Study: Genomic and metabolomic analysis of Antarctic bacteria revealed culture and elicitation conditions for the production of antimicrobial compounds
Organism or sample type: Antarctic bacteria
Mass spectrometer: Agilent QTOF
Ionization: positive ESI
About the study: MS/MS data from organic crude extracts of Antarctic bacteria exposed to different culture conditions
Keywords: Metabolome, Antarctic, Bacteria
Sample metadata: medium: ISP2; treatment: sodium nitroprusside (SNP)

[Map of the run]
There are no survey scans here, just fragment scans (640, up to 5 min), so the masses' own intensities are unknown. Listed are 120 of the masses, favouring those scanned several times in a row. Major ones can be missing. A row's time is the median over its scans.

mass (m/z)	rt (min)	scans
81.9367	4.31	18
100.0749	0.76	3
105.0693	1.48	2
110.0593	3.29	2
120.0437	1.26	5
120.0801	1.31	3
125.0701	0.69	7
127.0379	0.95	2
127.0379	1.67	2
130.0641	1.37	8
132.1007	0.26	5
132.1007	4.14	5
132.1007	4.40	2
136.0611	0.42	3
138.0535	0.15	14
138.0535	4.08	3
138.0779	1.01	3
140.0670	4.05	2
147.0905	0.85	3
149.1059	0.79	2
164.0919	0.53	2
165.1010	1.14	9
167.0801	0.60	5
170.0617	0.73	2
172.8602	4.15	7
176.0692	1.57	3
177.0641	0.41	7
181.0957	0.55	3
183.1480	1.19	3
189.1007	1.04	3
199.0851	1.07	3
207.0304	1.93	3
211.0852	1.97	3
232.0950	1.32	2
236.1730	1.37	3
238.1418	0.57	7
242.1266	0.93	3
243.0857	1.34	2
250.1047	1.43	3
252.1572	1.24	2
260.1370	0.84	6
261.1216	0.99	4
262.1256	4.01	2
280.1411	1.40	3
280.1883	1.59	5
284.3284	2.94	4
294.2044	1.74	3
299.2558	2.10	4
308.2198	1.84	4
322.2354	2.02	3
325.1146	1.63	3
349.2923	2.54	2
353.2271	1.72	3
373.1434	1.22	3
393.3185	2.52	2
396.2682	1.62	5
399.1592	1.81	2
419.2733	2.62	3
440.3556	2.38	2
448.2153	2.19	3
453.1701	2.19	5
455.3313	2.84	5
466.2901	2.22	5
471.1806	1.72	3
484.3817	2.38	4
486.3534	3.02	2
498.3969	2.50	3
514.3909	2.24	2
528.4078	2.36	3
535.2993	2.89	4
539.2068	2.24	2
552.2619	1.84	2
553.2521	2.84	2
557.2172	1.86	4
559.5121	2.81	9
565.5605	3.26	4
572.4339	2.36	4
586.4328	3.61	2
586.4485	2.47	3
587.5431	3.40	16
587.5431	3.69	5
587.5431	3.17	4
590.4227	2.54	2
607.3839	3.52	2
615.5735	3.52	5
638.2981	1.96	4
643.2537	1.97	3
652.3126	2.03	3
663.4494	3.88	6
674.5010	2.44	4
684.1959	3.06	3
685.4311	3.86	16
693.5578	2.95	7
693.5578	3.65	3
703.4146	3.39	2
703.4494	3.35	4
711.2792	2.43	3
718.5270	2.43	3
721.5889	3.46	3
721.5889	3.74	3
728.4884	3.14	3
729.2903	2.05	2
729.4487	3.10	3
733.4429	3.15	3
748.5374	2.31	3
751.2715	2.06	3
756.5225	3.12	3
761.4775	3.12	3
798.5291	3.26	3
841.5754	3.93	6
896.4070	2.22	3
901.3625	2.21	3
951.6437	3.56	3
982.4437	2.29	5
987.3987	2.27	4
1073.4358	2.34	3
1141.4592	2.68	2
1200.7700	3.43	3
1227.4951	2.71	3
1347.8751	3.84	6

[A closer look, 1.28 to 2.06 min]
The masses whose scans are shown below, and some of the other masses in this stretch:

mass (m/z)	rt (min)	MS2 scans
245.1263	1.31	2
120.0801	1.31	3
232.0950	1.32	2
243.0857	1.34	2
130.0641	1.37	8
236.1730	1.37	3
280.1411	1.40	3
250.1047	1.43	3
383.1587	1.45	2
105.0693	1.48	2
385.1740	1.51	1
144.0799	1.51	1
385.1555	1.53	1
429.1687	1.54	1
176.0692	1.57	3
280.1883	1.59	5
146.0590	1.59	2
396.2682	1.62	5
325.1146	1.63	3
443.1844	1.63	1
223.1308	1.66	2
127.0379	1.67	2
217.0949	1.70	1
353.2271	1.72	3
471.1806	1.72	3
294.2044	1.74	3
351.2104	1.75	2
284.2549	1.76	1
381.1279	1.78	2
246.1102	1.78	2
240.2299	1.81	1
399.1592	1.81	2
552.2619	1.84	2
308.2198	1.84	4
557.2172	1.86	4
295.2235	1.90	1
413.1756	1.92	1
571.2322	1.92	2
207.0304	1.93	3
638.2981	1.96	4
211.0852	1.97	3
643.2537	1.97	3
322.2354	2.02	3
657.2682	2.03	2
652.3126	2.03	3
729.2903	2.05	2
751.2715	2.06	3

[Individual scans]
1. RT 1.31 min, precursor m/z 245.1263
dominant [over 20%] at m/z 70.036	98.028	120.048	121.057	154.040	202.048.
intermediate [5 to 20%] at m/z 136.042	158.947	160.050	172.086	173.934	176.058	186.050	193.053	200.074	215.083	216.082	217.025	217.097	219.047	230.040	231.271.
Best ion formula, uncertain: C14H17N2O2+. A better scan would help confirm this. Some main peaks are unassigned, so the spectrum may be mixed.

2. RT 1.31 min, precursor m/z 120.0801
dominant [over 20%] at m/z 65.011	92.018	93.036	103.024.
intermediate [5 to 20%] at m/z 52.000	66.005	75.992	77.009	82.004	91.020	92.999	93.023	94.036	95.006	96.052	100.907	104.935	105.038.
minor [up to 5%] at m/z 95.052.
Best ion formula, uncertain: C8H10N+. A better scan would help confirm this.

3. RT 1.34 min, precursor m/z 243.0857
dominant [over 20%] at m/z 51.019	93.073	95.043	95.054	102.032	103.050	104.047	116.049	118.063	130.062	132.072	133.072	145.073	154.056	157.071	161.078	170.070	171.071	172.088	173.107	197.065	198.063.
Tentatively lumichrome, Cc1cc2nc3[nH]c(=O)[nH]c(=O)c3nc2cc1C (C12H10N4O2, [M+H]+). Some main peaks are unassigned, so the spectrum may be mixed.

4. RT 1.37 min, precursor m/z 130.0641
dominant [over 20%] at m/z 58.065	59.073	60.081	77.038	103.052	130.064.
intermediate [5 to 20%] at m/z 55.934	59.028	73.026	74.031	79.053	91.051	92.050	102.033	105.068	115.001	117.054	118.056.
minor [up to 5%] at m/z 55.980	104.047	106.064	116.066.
The ion is C9H8N+. A better scan would help confirm this.

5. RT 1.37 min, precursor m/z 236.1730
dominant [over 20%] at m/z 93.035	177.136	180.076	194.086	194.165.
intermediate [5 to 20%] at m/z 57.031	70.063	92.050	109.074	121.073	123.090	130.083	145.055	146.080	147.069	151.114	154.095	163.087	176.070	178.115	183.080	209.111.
No annotation.

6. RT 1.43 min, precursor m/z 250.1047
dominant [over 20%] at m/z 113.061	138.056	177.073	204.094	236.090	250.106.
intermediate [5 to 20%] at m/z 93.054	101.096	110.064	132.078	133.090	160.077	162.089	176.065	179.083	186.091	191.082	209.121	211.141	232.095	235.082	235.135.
Losses from the precursor: H2O to 232.095. By mass alone: 93.054 C3H9O3+.

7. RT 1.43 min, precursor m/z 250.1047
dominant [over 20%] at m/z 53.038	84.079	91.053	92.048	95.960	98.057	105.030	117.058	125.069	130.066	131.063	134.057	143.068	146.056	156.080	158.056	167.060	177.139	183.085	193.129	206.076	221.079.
Not annotated.

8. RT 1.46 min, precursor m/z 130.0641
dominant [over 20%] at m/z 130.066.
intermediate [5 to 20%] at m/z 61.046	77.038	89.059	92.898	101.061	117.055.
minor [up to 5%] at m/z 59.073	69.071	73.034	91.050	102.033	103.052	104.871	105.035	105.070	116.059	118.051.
Ion C9H8N+, likely [M+H]+ of C9H7N; structure open.

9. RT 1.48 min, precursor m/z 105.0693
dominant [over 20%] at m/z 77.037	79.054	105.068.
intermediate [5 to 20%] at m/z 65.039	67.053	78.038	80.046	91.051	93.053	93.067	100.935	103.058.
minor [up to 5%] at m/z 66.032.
Losses from the precursor: C2H4 to 77.037. Candidate ion formulas, none certain: C8H9+, score 0.91. Under C8H9+: fragments: 79.054 C6H7+, 77.037 C6H5+, 67.053 C5H7+, 65.039 C5H5+.

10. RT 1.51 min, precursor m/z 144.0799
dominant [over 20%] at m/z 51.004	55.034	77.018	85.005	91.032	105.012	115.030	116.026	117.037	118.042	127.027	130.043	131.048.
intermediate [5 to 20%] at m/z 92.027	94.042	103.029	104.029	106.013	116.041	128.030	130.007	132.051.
Best ion formula, uncertain: C10H10N+. A better scan would help confirm this. Some main peaks are unassigned, so the spectrum may be mixed.

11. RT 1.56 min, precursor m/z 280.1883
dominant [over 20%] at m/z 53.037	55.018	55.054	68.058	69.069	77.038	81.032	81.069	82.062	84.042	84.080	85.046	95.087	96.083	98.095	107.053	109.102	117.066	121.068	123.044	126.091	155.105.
Best ion formula, uncertain: C16H26NO3+. Estimated probability 0.58.
Annotated peaks: 53.037 C4H5+; 55.018 C3H3O+; 55.054 C4H7+; 69.069 C5H9+; 77.038 C6H5+; 81.032 C5H5O+ loss of C11H21NO2; 81.069 C6H9+ loss of C10H17NO3; 84.080 C5H10N+ loss of C11H16O3; 98.095 C6H12N+ loss of C10H14O3; 109.102 C8H13+ loss of C8H13NO3; 123.044 C7H7O2+ loss of C9H19NO; 126.091 C7H12NO+ loss of C9H14O2; 155.105 C9H15O2+ loss of C7H11NO

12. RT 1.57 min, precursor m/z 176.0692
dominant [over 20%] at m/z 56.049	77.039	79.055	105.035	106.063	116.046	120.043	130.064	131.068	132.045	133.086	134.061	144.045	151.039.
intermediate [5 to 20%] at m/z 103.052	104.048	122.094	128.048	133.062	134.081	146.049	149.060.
Ion C10H10NO2+, likely [M+H]+ of C10H9NO2; structure open. Estimated probability 0.90.
Annotated peaks: 56.049 C3H6N+ loss of C7H4O2; 77.039 C6H5+ loss of C4H5NO2; 79.055 C6H7+ loss of C4H3NO2; 104.048 C7H6N+ loss of C3H4O2; 105.035 C7H5O+ loss of C3H5NO; 120.043 C7H6NO+ loss of C3H4O; 128.048 C9H6N+ loss of CH4O2; 130.064 C9H8N+ loss of CH2O2; 132.045 C8H6NO+ loss of C2H4O; 134.061 C8H8NO+ loss of C2H2O; 144.045 C9H6NO+ loss of CH4O; 149.060 C9H9O2+ loss of HCN
Chance of each structure for C10H9NO2 [M+H]+: Indoxyl acetate, CC(=O)Oc1c[nH]c2ccccc12, p=0.04; 1-phenylpyrrolidine-2,5-dione, O=C1CCC(=O)N1c1ccccc1, p=0.04; 2-Methylquinoline-3,4-diol, Cc1nc2ccccc2c(O)c1O, p=0.04; something else, p=0.88

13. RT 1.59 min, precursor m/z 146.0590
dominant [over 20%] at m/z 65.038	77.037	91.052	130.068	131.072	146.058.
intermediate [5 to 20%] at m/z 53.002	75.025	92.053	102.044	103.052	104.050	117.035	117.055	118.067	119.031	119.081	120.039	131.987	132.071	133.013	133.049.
Best ion formula, uncertain: C9H8NO+.

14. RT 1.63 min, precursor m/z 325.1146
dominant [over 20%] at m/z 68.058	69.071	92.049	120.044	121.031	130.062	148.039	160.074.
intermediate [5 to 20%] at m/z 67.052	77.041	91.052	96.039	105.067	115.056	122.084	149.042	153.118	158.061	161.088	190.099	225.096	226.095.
Ion C18H17N2O4+, likely [M+H]+ of C18H16N2O4; structure open. A better scan would help confirm this. Estimated probability 0.80.
Annotated peaks: 69.071 C5H9+; 92.049 C6H6N+; 105.067 C3H9N2O2+; 120.044 C7H6NO+; 148.039 C8H6NO2+ loss of C10H11NO2; 160.074 C10H10NO+ loss of C8H7NO3

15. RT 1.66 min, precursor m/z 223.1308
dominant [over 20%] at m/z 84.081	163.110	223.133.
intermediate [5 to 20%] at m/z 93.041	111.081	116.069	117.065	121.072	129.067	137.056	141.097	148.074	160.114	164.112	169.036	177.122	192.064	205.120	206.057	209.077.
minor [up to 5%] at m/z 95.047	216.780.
Losses from the precursor: C2H4O2 to 163.110. By mass alone: 84.081 C5H10N+. Possible markers: 84.081 (lysine or pipecolate immonium).

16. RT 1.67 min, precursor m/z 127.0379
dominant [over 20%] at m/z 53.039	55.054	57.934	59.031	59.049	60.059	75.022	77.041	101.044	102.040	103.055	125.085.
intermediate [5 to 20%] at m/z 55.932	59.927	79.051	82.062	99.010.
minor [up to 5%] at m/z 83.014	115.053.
The ion is C6H7O3+. A better scan would help confirm this. Some main peaks are unassigned, so the spectrum may be mixed.

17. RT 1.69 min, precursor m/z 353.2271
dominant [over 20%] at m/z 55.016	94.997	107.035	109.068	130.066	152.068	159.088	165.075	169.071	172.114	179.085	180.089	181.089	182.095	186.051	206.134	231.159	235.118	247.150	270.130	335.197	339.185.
By mass alone: 130.066 C9H8N+, 55.016 C3H3O+. Possible markers: 130.066 (indole methylene).

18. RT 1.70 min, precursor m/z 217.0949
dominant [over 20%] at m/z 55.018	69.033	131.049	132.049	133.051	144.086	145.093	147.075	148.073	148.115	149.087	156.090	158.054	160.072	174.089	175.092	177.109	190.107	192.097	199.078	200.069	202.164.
Losses from the precursor: NH3 to 200.069, HNCO to 174.089. By mass alone: 55.018 C3H3O+.

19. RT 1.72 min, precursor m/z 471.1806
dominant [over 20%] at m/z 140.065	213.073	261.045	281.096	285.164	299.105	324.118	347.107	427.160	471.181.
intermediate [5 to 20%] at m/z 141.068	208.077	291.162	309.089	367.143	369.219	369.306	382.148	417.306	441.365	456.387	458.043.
The ion is C20H32NaO11+. A better scan would help confirm this.

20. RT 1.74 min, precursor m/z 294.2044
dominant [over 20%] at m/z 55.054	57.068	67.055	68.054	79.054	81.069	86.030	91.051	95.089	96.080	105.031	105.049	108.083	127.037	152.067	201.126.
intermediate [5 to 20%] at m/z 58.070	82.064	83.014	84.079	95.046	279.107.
Best ion formula, uncertain: C17H28NO3+. Some main peaks are unassigned, so the spectrum may be mixed.

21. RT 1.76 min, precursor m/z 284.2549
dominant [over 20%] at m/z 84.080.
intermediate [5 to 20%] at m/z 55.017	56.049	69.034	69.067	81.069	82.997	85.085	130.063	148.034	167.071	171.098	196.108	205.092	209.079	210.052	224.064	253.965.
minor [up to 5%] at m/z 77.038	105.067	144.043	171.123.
By mass alone: 84.080 C5H10N+, 56.049 C3H6N+, 55.017 C3H3O+. Possible markers: 84.080 (lysine or pipecolate immonium). Candidate ion formulas, none certain: C17H34NO2+, score 0.13.

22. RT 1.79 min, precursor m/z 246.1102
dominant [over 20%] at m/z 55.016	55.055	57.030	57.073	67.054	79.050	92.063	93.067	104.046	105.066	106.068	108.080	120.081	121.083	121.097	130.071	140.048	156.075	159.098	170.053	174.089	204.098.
Best ion formula, uncertain: C14H16NO3+. A better scan would help confirm this. Some main peaks are unassigned, so the spectrum may be mixed.

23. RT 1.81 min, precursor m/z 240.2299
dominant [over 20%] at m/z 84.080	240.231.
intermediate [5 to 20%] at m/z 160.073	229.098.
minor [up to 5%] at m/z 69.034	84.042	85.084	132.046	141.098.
By mass alone: 84.080 C5H10N+. Possible markers: 84.080 (lysine or pipecolate immonium). Candidate ion formulas, none certain: C15H30NO+, score 0.55.

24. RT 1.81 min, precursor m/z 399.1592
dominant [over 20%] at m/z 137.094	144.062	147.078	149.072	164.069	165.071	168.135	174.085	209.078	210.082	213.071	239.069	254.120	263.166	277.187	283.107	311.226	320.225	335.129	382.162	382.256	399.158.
The ion is C17H28NaO9+. A better scan would help confirm this.

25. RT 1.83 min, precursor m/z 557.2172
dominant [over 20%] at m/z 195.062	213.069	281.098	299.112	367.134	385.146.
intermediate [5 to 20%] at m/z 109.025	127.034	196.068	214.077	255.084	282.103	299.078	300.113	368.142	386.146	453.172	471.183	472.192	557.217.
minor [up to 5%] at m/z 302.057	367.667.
Likely CC(O)CC(=O)OC(C)CC(=O)OC(C)CC(=O)OC(C)CC(=O)OC(C)CC(=O)OC(C)CC(=O)O (C24H38O13, [M+Na]+). Estimated probability 0.77. Likely class: Carboxylic acids and derivatives.
Annotated peaks: 109.025 C4H6NaO2+; 195.062 C8H12NaO4+; 213.069 C17H9+; 557.217 precursor
Chance of each structure for C24H38O13 [M+Na]+: CC(O)CC(=O)OC(C)CC(=O)OC(C)CC(=O)OC(C)CC(=O)OC(C)CC(=O)OC(C)CC(=O)O, p=0.77; something else, p=0.23

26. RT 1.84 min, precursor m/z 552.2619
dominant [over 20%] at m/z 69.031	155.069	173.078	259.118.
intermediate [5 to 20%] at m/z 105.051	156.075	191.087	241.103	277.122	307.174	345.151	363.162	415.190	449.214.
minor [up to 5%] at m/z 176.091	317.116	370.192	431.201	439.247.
Comes out with scan 25, and the two masses fit one molecule, C24H38O13, as [M+Na]+ there and [M+NH4]+ here. Tentatively CC(O)CC(=O)OC(C)CC(=O)OC(C)CC(=O)OC(C)CC(=O)OC(C)CC(=O)OC(C)CC(=O)O (C24H38O13, [M+NH4]+). A better scan would help confirm this. Estimated probability 0.70.
Annotated peaks: 155.069 C8H11O3+; 259.118 C12H19O6+; 277.122 C19H17O2+; 307.174 C14H27O7+; 345.151 C16H25O8+; 363.162 C16H27O9+ loss of C8H15NO4
Chance of each structure for C24H38O13 [M+NH4]+: CC(O)CC(=O)OC(C)CC(=O)OC(C)CC(=O)OC(C)CC(=O)OC(C)CC(=O)OC(C)CC(=O)O, p=0.70; something else, p=0.30

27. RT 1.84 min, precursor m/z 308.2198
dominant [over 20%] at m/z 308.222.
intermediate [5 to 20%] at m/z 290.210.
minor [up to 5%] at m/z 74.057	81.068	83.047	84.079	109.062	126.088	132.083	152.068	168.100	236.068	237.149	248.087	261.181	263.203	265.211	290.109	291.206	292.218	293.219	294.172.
Best ion formula, uncertain: C18H30NO3+. A better scan would help confirm this.

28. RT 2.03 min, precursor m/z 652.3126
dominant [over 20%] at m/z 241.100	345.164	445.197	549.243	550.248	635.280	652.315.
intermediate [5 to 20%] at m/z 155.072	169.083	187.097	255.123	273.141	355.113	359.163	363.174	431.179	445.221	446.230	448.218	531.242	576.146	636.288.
Best ion formula, uncertain: C29H50NO15+. Estimated probability 0.83. Likely class: Carboxylic acids and derivatives. A better scan would help confirm this.
Annotated peaks: 187.097 C9H15O4+; 241.100 C19H13+; 255.123 C13H19O5+; 345.164 C27H21+; 448.218 C20H34NO10+; 531.242 C25H39O12+ loss of C4H11NO3; 550.248 C24H40NO13+ loss of C5H10O2; 636.288 C28H46NO15+ loss of CH4; 652.315 precursor

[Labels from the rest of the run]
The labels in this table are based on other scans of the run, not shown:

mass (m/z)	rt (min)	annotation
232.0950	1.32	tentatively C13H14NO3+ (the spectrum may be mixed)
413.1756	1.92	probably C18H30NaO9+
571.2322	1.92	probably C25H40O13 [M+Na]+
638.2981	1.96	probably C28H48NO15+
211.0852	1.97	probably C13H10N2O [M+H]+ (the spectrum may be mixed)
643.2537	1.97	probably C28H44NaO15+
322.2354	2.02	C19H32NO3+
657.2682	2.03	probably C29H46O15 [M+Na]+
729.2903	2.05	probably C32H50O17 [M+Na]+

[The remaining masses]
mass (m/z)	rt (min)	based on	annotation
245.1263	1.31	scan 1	tentatively C14H17N2O2+ (the spectrum may be mixed)
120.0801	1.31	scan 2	tentatively C8H10N+
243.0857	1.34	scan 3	tentatively lumichrome, C12H10N4O2 [M+H]+ (the spectrum may be mixed)
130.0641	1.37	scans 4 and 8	probably C9H7N [M+H]+
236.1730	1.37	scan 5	unknown
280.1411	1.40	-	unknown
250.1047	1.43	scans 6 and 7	unknown
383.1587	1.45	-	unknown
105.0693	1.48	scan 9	unknown
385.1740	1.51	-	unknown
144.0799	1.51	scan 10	tentatively C10H10N+ (the spectrum may be mixed)
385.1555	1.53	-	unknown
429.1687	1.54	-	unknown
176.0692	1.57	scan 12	probably C10H9NO2 [M+H]+
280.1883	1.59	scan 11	tentatively C16H26NO3+
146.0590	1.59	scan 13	tentatively C9H8NO+
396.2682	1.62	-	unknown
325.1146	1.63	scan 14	probably C18H16N2O4 [M+H]+
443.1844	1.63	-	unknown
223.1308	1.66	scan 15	unknown
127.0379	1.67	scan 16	probably C6H7O3+ (the spectrum may be mixed)
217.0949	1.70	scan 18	unknown
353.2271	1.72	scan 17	unknown
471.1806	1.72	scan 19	probably C20H32NaO11+
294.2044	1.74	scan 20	tentatively C17H28NO3+ (the spectrum may be mixed)
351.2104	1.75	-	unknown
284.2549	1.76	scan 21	unknown
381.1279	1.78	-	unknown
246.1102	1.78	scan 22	tentatively C14H16NO3+ (the spectrum may be mixed)
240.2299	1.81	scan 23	unknown
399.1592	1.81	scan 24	probably C17H28NaO9+
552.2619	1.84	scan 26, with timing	probably [M+NH4]+ of the molecule that gives 557.2172 (C24H38O13), usually a lab contaminant
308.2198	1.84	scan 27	tentatively C18H30NO3+
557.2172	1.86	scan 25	likely CC(O)CC(=O)OC(C)CC(=O)OC(C)CC(=O)OC(C)CC(=O)OC(C)CC(=O)OC(C)CC(=O)O, C24H38O13 [M+Na]+, usually a lab contaminant
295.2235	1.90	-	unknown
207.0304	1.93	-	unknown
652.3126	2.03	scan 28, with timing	probably [M+NH4]+ of the molecule that gives 657.2682 (C29H46O15)
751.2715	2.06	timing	probably [M+2Na-H]+ of the molecule that gives 729.2903 (C32H50O17)

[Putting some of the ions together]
- At 1.86 min, 2 masses probably come from one molecule, likely CC(O)CC(=O)OC(C)CC(=O)OC(C)CC(=O)OC(C)CC(=O)OC(C)CC(=O)OC(C)CC(=O)O (C24H38O13), usually a lab contaminant: 557.2172 [M+Na]+ and 552.2619 [M+NH4]+.
- At 2.03 min, 2 masses probably come from one molecule, C29H46O15: 657.2682 [M+Na]+ and 652.3126 [M+NH4]+.
- At 2.05 min, 2 masses probably come from one molecule, C32H50O17: 729.2903 [M+Na]+ and 751.2715 [M+2Na-H]+.